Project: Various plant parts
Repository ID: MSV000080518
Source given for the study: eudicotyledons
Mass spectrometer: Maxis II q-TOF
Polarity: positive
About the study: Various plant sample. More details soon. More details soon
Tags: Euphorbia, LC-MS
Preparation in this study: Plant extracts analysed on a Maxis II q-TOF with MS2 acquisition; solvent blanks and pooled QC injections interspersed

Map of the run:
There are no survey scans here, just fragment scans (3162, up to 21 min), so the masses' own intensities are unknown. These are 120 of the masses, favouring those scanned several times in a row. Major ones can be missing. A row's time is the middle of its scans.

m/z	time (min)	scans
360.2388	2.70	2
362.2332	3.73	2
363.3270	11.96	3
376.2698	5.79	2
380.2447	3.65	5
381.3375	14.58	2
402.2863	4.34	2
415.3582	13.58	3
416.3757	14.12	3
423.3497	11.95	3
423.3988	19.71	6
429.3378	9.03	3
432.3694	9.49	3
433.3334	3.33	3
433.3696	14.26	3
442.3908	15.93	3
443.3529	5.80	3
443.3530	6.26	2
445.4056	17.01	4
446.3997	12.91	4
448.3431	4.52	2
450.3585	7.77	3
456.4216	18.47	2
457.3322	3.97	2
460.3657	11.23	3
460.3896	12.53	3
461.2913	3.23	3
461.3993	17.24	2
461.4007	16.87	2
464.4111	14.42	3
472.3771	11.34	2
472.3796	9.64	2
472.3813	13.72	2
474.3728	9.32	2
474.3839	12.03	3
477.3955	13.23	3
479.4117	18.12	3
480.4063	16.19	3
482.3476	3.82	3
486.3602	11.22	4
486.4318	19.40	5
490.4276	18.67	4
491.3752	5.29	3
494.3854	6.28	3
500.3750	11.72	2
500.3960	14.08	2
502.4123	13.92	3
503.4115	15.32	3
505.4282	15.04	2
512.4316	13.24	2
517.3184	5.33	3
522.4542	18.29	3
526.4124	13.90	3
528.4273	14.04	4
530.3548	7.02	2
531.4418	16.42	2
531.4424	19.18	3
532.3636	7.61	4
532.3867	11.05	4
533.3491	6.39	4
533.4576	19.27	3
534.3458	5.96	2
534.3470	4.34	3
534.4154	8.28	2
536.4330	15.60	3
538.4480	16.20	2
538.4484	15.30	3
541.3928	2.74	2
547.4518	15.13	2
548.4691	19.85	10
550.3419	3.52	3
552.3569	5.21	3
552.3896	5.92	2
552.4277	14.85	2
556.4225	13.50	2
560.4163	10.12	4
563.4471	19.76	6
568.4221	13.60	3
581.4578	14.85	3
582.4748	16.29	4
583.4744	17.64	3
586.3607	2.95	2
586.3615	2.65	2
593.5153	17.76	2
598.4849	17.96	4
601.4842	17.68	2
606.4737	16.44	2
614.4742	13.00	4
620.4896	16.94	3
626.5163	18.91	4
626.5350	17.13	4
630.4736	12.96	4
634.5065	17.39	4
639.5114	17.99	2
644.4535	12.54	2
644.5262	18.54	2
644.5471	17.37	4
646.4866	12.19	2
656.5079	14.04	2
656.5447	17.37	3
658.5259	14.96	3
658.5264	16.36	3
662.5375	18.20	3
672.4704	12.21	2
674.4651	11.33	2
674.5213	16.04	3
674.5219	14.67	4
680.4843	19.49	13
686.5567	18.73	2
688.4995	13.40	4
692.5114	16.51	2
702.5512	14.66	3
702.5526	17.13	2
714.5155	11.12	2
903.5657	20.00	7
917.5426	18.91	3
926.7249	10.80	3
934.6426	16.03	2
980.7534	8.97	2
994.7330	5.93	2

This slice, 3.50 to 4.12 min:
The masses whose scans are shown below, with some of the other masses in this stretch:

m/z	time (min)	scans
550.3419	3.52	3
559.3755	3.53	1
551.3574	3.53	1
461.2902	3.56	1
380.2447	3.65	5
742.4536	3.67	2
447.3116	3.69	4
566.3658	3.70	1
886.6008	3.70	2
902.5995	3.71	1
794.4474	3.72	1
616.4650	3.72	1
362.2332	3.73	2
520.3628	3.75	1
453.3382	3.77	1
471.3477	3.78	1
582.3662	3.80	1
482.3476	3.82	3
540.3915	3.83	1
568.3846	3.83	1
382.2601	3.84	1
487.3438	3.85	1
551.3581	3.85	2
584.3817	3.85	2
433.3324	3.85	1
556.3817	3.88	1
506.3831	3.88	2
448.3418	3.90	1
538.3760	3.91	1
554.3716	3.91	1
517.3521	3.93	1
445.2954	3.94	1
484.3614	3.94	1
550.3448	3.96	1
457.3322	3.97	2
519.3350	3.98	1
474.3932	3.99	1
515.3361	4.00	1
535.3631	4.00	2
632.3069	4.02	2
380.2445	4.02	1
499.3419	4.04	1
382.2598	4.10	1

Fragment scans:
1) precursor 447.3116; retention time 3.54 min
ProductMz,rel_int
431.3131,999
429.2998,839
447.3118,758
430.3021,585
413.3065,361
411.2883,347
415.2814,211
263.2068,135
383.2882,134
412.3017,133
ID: Tentative composition C27H43O5+. A better scan would help confirm this.

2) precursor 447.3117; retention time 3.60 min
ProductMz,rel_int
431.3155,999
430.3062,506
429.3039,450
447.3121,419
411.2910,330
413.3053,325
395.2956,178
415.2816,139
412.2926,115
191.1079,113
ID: Composition C27H43O5+; not identified further.

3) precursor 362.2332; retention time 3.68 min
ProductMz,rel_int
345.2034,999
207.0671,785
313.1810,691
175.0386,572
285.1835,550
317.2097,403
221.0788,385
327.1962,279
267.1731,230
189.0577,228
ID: Tentative composition C21H32NO4+.

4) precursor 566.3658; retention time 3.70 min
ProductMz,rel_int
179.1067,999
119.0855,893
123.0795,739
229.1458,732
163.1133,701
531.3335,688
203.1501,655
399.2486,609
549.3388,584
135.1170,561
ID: Mass differences fit NH3 to 549.3388. Small ions: 163.1133 C11H15O+, 119.0855 C9H11+.

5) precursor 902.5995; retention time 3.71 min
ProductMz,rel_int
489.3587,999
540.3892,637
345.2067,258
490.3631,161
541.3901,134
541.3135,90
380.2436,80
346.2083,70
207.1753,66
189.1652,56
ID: Tentative composition C51H84NO12+. (p = 0.57).
Possible structures for C51H80O12 [M+NH4]+ (probability):
C=C(COC(=O)CC(C)(C)CC(=O)O)C1CCC2(COC(=O)CC(C)(C)CC(=O)O)CCC3(C)C(CCC4C5(C)CCC(OC(=O)CC(C)(C)CC(=O)O)C(C)(C)C5CCC43C)C12 (0.38)
other (0.62)
Peak formulas, by exact mass:
m/z 489.3587 C30H49O5+
m/z 380.2436 C21H34NO5+
m/z 345.2067 C21H29O4+
m/z 207.1753 C14H23O+
m/z 189.1652 C14H21+

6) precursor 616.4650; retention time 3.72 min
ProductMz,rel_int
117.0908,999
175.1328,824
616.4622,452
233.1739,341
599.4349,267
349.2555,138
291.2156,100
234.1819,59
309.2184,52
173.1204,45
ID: Likely PPG (10), CC(O)COC(C)COC(C)COC(C)COC(C)COC(C)COC(C)COC(C)COC(C)COC(C)CO or a close isomer (C30H62O11, [M+NH4]+). (p = 0.89). Likely class: Organooxygen compounds.
Possible structures for C30H62O11 [M+NH4]+ (probability):
PPG (10), CC(O)COC(C)COC(C)COC(C)COC(C)COC(C)COC(C)COC(C)COC(C)COC(C)CO (0.45)
CC(O)COC(C)COC(C)COC(C)COC(C)COCC(C)OCC(C)OCC(C)OCC(C)OCC(C)O (0.10)
other (0.45)
Peak formulas, by exact mass:
m/z 616.4622 precursor
m/z 599.4349 C30H63O11+
m/z 175.1328 C9H19O3+
m/z 117.0908 C6H13O2+

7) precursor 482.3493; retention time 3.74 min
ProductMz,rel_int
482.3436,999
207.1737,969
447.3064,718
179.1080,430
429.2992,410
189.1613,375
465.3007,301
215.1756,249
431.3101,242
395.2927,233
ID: Not annotated.

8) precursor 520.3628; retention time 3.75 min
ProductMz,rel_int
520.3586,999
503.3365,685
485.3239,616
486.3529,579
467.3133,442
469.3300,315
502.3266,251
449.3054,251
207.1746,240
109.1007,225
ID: Mass differences fit NH3 to 503.3365. Formula candidates: C25H50N3O8+, score 0.12.

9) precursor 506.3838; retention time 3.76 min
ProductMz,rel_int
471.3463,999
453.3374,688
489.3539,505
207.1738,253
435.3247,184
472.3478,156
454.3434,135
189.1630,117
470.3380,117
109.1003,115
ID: Tentative composition C30H52NO5+. (p = 0.75).
Peak formulas, by exact mass:
m/z 471.3463 C30H47O4+
m/z 470.3380 C30H46O4+•
m/z 453.3374 C30H45O3+
m/z 435.3247 C30H43O2+
m/z 207.1738 C14H23O+

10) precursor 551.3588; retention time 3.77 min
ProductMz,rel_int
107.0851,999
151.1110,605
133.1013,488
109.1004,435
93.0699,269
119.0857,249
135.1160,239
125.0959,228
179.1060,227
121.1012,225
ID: Tentative composition C31H51O8+. (p = 0.63).
Peak formulas, by exact mass:
m/z 125.0959 C8H13O+
m/z 119.0857 C9H11+
m/z 107.0851 C8H11+
m/z 93.0699 C7H9+

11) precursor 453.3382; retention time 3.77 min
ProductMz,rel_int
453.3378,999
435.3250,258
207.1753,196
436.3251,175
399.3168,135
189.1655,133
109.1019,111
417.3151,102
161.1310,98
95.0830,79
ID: Composition C30H45O3+; not identified further.

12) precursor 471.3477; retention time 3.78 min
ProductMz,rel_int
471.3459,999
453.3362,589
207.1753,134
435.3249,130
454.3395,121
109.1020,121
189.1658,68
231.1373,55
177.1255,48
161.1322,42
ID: Composition C30H47O4+; not identified further. (p = 1.00).
Peak formulas, by exact mass:
m/z 471.3459 precursor
m/z 453.3362 C30H45O3+
m/z 435.3249 C30H43O2+
m/z 231.1373 C15H19O2+
m/z 207.1753 C14H23O+
m/z 189.1658 C14H21+
m/z 109.1020 C8H13+

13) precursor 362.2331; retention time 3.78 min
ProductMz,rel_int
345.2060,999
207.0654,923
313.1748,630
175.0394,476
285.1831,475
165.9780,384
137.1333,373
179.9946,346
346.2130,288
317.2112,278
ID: Composition C21H32NO4+; not identified further. (p = 0.94).
Peak formulas, by exact mass:
m/z 346.2130 C21H30O4+•
m/z 345.2060 C21H29O4+
m/z 317.2112 C20H29O3+
m/z 207.0654 C11H11O4+
m/z 175.0394 C10H7O3+
m/z 137.1333 C10H17+

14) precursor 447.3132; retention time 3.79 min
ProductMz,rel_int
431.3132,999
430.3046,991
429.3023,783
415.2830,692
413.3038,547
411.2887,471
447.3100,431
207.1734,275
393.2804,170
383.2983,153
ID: Mass differences fit H2O to 429.3023, 3 H2O to 393.2804, CH2O2 + H2O to 383.2983.

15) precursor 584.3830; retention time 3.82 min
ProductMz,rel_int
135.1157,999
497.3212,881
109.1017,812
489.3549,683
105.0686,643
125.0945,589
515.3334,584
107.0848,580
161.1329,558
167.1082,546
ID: Small ions: 167.1082 C10H15O2+, 109.1017 C8H13+.

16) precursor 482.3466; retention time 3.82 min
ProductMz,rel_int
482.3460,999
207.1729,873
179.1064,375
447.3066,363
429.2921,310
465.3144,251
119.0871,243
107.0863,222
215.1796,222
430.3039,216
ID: Small ions: 119.0871 C9H11+, 107.0863 C8H11+.

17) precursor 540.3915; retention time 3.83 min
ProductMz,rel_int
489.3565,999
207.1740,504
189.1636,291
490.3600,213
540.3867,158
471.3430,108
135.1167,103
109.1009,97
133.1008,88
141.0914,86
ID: C30H54NO7+; most likely C30H50O7 as [M+NH4]+. No structure assigned.

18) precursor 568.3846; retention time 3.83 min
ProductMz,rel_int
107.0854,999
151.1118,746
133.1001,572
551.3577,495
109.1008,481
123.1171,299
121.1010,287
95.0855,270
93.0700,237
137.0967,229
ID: Mass differences fit NH3 to 551.3577. Small ions: 107.0854 C8H11+, 95.0855 C7H11+, 93.0700 C7H9+.

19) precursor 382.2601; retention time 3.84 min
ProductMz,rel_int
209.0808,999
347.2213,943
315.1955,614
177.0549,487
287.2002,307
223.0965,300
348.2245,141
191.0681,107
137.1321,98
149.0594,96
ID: C21H36NO5+; most likely C21H32O5 as [M+NH4]+. No structure assigned. (p = 0.99).
Peak formulas, by exact mass:
m/z 347.2213 C21H31O4+
m/z 315.1955 C20H27O3+
m/z 287.2002 C19H27O2+
m/z 223.0965 C12H15O4+
m/z 209.0808 C11H13O4+
m/z 177.0549 C10H9O3+
m/z 149.0594 C9H9O2+
m/z 137.1321 C10H17+

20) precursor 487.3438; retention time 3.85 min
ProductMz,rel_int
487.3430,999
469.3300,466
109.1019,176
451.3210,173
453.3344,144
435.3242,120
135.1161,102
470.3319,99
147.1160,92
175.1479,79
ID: Composition C30H47O5+; not identified further. A better scan would help confirm this. (p = 0.96).
Peak formulas, by exact mass:
m/z 487.3430 precursor
m/z 469.3300 C30H45O4+
m/z 451.3210 C30H43O3+
m/z 109.1019 C8H13+

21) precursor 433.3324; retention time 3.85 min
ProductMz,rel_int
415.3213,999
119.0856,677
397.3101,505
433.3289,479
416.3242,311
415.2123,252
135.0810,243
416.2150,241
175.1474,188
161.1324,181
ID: Composition C27H45O4+; not identified further. (p = 1.00).
Peak formulas, by exact mass:
m/z 433.3289 precursor
m/z 415.3213 C27H43O3+
m/z 397.3101 C27H41O2+
m/z 135.0810 C9H11O+
m/z 119.0856 C9H11+

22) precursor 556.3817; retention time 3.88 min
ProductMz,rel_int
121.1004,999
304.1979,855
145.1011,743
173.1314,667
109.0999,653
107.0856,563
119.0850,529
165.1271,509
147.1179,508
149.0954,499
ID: Tentative composition C30H54NO8+. A better scan would help confirm this.

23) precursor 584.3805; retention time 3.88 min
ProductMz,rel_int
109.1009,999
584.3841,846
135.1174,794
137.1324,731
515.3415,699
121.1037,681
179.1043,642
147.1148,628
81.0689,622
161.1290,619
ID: Small ions: 137.1324 C10H17+, 109.1009 C8H13+.

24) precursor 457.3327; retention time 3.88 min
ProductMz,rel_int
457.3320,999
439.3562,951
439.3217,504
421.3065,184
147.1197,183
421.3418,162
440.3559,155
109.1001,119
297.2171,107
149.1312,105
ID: Tentative composition C29H45O4+.

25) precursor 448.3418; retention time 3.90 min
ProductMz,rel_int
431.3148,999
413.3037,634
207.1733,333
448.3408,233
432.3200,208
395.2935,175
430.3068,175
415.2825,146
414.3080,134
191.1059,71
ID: Mass differences fit NH3 to 431.3148, H2O + NH3 to 413.3037.

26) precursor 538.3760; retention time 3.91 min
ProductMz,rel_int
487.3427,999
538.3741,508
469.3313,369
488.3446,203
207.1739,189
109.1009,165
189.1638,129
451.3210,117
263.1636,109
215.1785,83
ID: C30H52NO7+; most likely C30H48O7 as [M+NH4]+. No structure assigned.

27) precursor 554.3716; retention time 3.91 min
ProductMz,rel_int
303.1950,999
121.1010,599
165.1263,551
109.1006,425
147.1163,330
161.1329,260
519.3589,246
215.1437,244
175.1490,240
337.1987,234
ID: Composition C30H52NO8+; not identified further. (p = 0.98).
Peak formulas, by exact mass:
m/z 519.3589 C30H49NO6+•
m/z 303.1950 C19H27O3+
m/z 215.1437 C15H19O+
m/z 109.1006 C8H13+

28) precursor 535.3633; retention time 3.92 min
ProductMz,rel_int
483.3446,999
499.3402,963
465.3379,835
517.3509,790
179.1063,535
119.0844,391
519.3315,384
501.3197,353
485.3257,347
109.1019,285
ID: Composition C31H51O7+; not identified further. (p = 0.91).
Peak formulas, by exact mass:
m/z 519.3315 C30H47O7+
m/z 517.3509 C31H49O6+
m/z 501.3197 C30H45O6+
m/z 485.3257 C30H45O5+
m/z 179.1063 C11H15O2+
m/z 109.1019 C8H13+

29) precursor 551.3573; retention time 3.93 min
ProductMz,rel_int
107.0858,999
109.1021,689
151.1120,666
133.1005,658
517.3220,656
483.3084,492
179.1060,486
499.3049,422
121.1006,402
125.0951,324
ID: Small ions: 109.1021 C8H13+, 107.0858 C8H11+. Formula candidates: C29H52NaO8+, score 0.13.

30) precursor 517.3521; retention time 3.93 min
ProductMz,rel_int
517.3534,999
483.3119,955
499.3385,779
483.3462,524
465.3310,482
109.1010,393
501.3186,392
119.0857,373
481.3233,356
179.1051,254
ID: Tentative composition C31H49O6+.

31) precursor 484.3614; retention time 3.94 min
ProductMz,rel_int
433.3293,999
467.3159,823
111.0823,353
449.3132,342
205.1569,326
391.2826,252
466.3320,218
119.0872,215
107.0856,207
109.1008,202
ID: Small ions: 107.0856 C8H11+.

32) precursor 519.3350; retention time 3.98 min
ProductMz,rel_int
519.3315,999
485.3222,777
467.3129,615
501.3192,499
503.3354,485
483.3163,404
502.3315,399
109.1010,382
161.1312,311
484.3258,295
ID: Tentative composition C30H47O7+. A better scan would help confirm this.

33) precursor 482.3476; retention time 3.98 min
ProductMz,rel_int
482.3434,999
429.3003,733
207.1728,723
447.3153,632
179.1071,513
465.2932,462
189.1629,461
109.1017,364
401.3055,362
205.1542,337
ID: Small ions: 109.1017 C8H13+.

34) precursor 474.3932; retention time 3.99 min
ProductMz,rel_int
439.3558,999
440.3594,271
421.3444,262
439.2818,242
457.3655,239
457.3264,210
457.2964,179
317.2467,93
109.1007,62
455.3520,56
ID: Tentative composition C30H52NO3+.

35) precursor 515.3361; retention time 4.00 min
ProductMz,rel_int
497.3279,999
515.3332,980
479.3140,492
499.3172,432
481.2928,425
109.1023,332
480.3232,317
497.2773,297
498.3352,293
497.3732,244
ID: Mass differences fit H2O to 497.3279, 2 H2O to 479.3140. Small ions: 109.1023 C8H13+.

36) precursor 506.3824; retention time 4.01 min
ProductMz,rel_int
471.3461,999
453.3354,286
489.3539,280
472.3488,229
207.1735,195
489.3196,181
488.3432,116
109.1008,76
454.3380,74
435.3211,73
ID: Tentative composition C30H52NO5+. This spectrum alone may not be enough to confirm it. (p = 0.65).
Peak formulas, by exact mass:
m/z 471.3461 C30H47O4+
m/z 453.3354 C30H45O3+
m/z 109.1008 C8H13+

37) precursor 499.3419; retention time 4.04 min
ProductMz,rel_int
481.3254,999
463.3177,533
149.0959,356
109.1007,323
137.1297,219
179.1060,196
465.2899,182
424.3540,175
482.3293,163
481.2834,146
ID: Not annotated.

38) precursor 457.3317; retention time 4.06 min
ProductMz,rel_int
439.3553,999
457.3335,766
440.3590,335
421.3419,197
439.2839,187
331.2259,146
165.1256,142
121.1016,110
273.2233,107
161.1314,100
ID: Tentative composition C29H45O4+.

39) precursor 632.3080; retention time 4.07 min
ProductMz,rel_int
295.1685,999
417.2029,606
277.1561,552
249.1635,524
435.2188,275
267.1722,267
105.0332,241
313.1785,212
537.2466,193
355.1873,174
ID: Composition C33H46NO11+; not identified further. (p = 1.00).
Peak formulas, by exact mass:
m/z 435.2188 C27H31O5+
m/z 417.2029 C19H31NO9+•
m/z 295.1685 C20H23O2+
m/z 249.1635 C19H21+
m/z 105.0332 C7H5O+

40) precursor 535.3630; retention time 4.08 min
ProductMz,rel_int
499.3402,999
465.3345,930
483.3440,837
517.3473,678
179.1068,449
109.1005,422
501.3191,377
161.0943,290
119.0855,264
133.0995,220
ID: Mass differences fit 2 H2O to 499.3402. Small ions: 119.0855 C9H11+.

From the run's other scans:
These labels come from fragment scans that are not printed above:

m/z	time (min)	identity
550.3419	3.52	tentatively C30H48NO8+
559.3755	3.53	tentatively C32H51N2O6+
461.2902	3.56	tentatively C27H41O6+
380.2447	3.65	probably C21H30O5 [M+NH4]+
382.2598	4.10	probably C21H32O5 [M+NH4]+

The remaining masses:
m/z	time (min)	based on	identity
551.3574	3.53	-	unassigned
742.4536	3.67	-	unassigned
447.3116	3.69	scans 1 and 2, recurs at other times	tentatively C27H43O5+ (perhaps background, or a peak's tail)
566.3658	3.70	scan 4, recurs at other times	unassigned (perhaps background, or a peak's tail)
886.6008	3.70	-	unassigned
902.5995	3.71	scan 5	tentatively C51H84NO12+
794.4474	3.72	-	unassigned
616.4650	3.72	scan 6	likely PPG (10) or an isomer, C30H62O11 [M+NH4]+, usually a lab contaminant
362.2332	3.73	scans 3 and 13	tentatively C21H32NO4+
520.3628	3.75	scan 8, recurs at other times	unassigned (perhaps background, or a peak's tail)
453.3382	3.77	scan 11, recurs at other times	probably C30H45O3+ (perhaps background, or a peak's tail)
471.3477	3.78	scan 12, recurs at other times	C30H47O4+ (perhaps background, or a peak's tail)
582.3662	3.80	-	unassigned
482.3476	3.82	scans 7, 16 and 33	unassigned
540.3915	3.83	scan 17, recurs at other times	probably C30H50O7 [M+NH4]+ (perhaps background, or a peak's tail)
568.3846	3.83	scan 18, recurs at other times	unassigned (perhaps background, or a peak's tail)
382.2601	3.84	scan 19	probably C21H32O5 [M+NH4]+
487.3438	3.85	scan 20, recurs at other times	probably C30H47O5+ (perhaps background, or a peak's tail)
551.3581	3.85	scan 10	tentatively C31H51O8+
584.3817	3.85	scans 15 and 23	unassigned
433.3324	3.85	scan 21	C27H45O4+
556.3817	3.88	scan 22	tentatively C30H54NO8+
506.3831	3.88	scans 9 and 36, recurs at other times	tentatively C30H52NO5+ (perhaps background, or a peak's tail)
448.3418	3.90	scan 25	unassigned
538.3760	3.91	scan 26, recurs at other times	probably C30H48O7 [M+NH4]+ (perhaps background, or a peak's tail)
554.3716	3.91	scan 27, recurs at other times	C30H52NO8+ (perhaps background, or a peak's tail)
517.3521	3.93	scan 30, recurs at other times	tentatively C31H49O6+ (perhaps background, or a peak's tail)
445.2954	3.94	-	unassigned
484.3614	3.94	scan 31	unassigned
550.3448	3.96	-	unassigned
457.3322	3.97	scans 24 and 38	tentatively C29H45O4+
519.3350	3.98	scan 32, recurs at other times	tentatively C30H47O7+ (perhaps background, or a peak's tail)
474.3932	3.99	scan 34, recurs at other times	tentatively C30H52NO3+ (perhaps background, or a peak's tail)
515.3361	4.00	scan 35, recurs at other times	unassigned (perhaps background, or a peak's tail)
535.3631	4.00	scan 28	C31H51O7+
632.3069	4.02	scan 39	C33H46NO11+
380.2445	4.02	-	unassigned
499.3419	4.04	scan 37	unassigned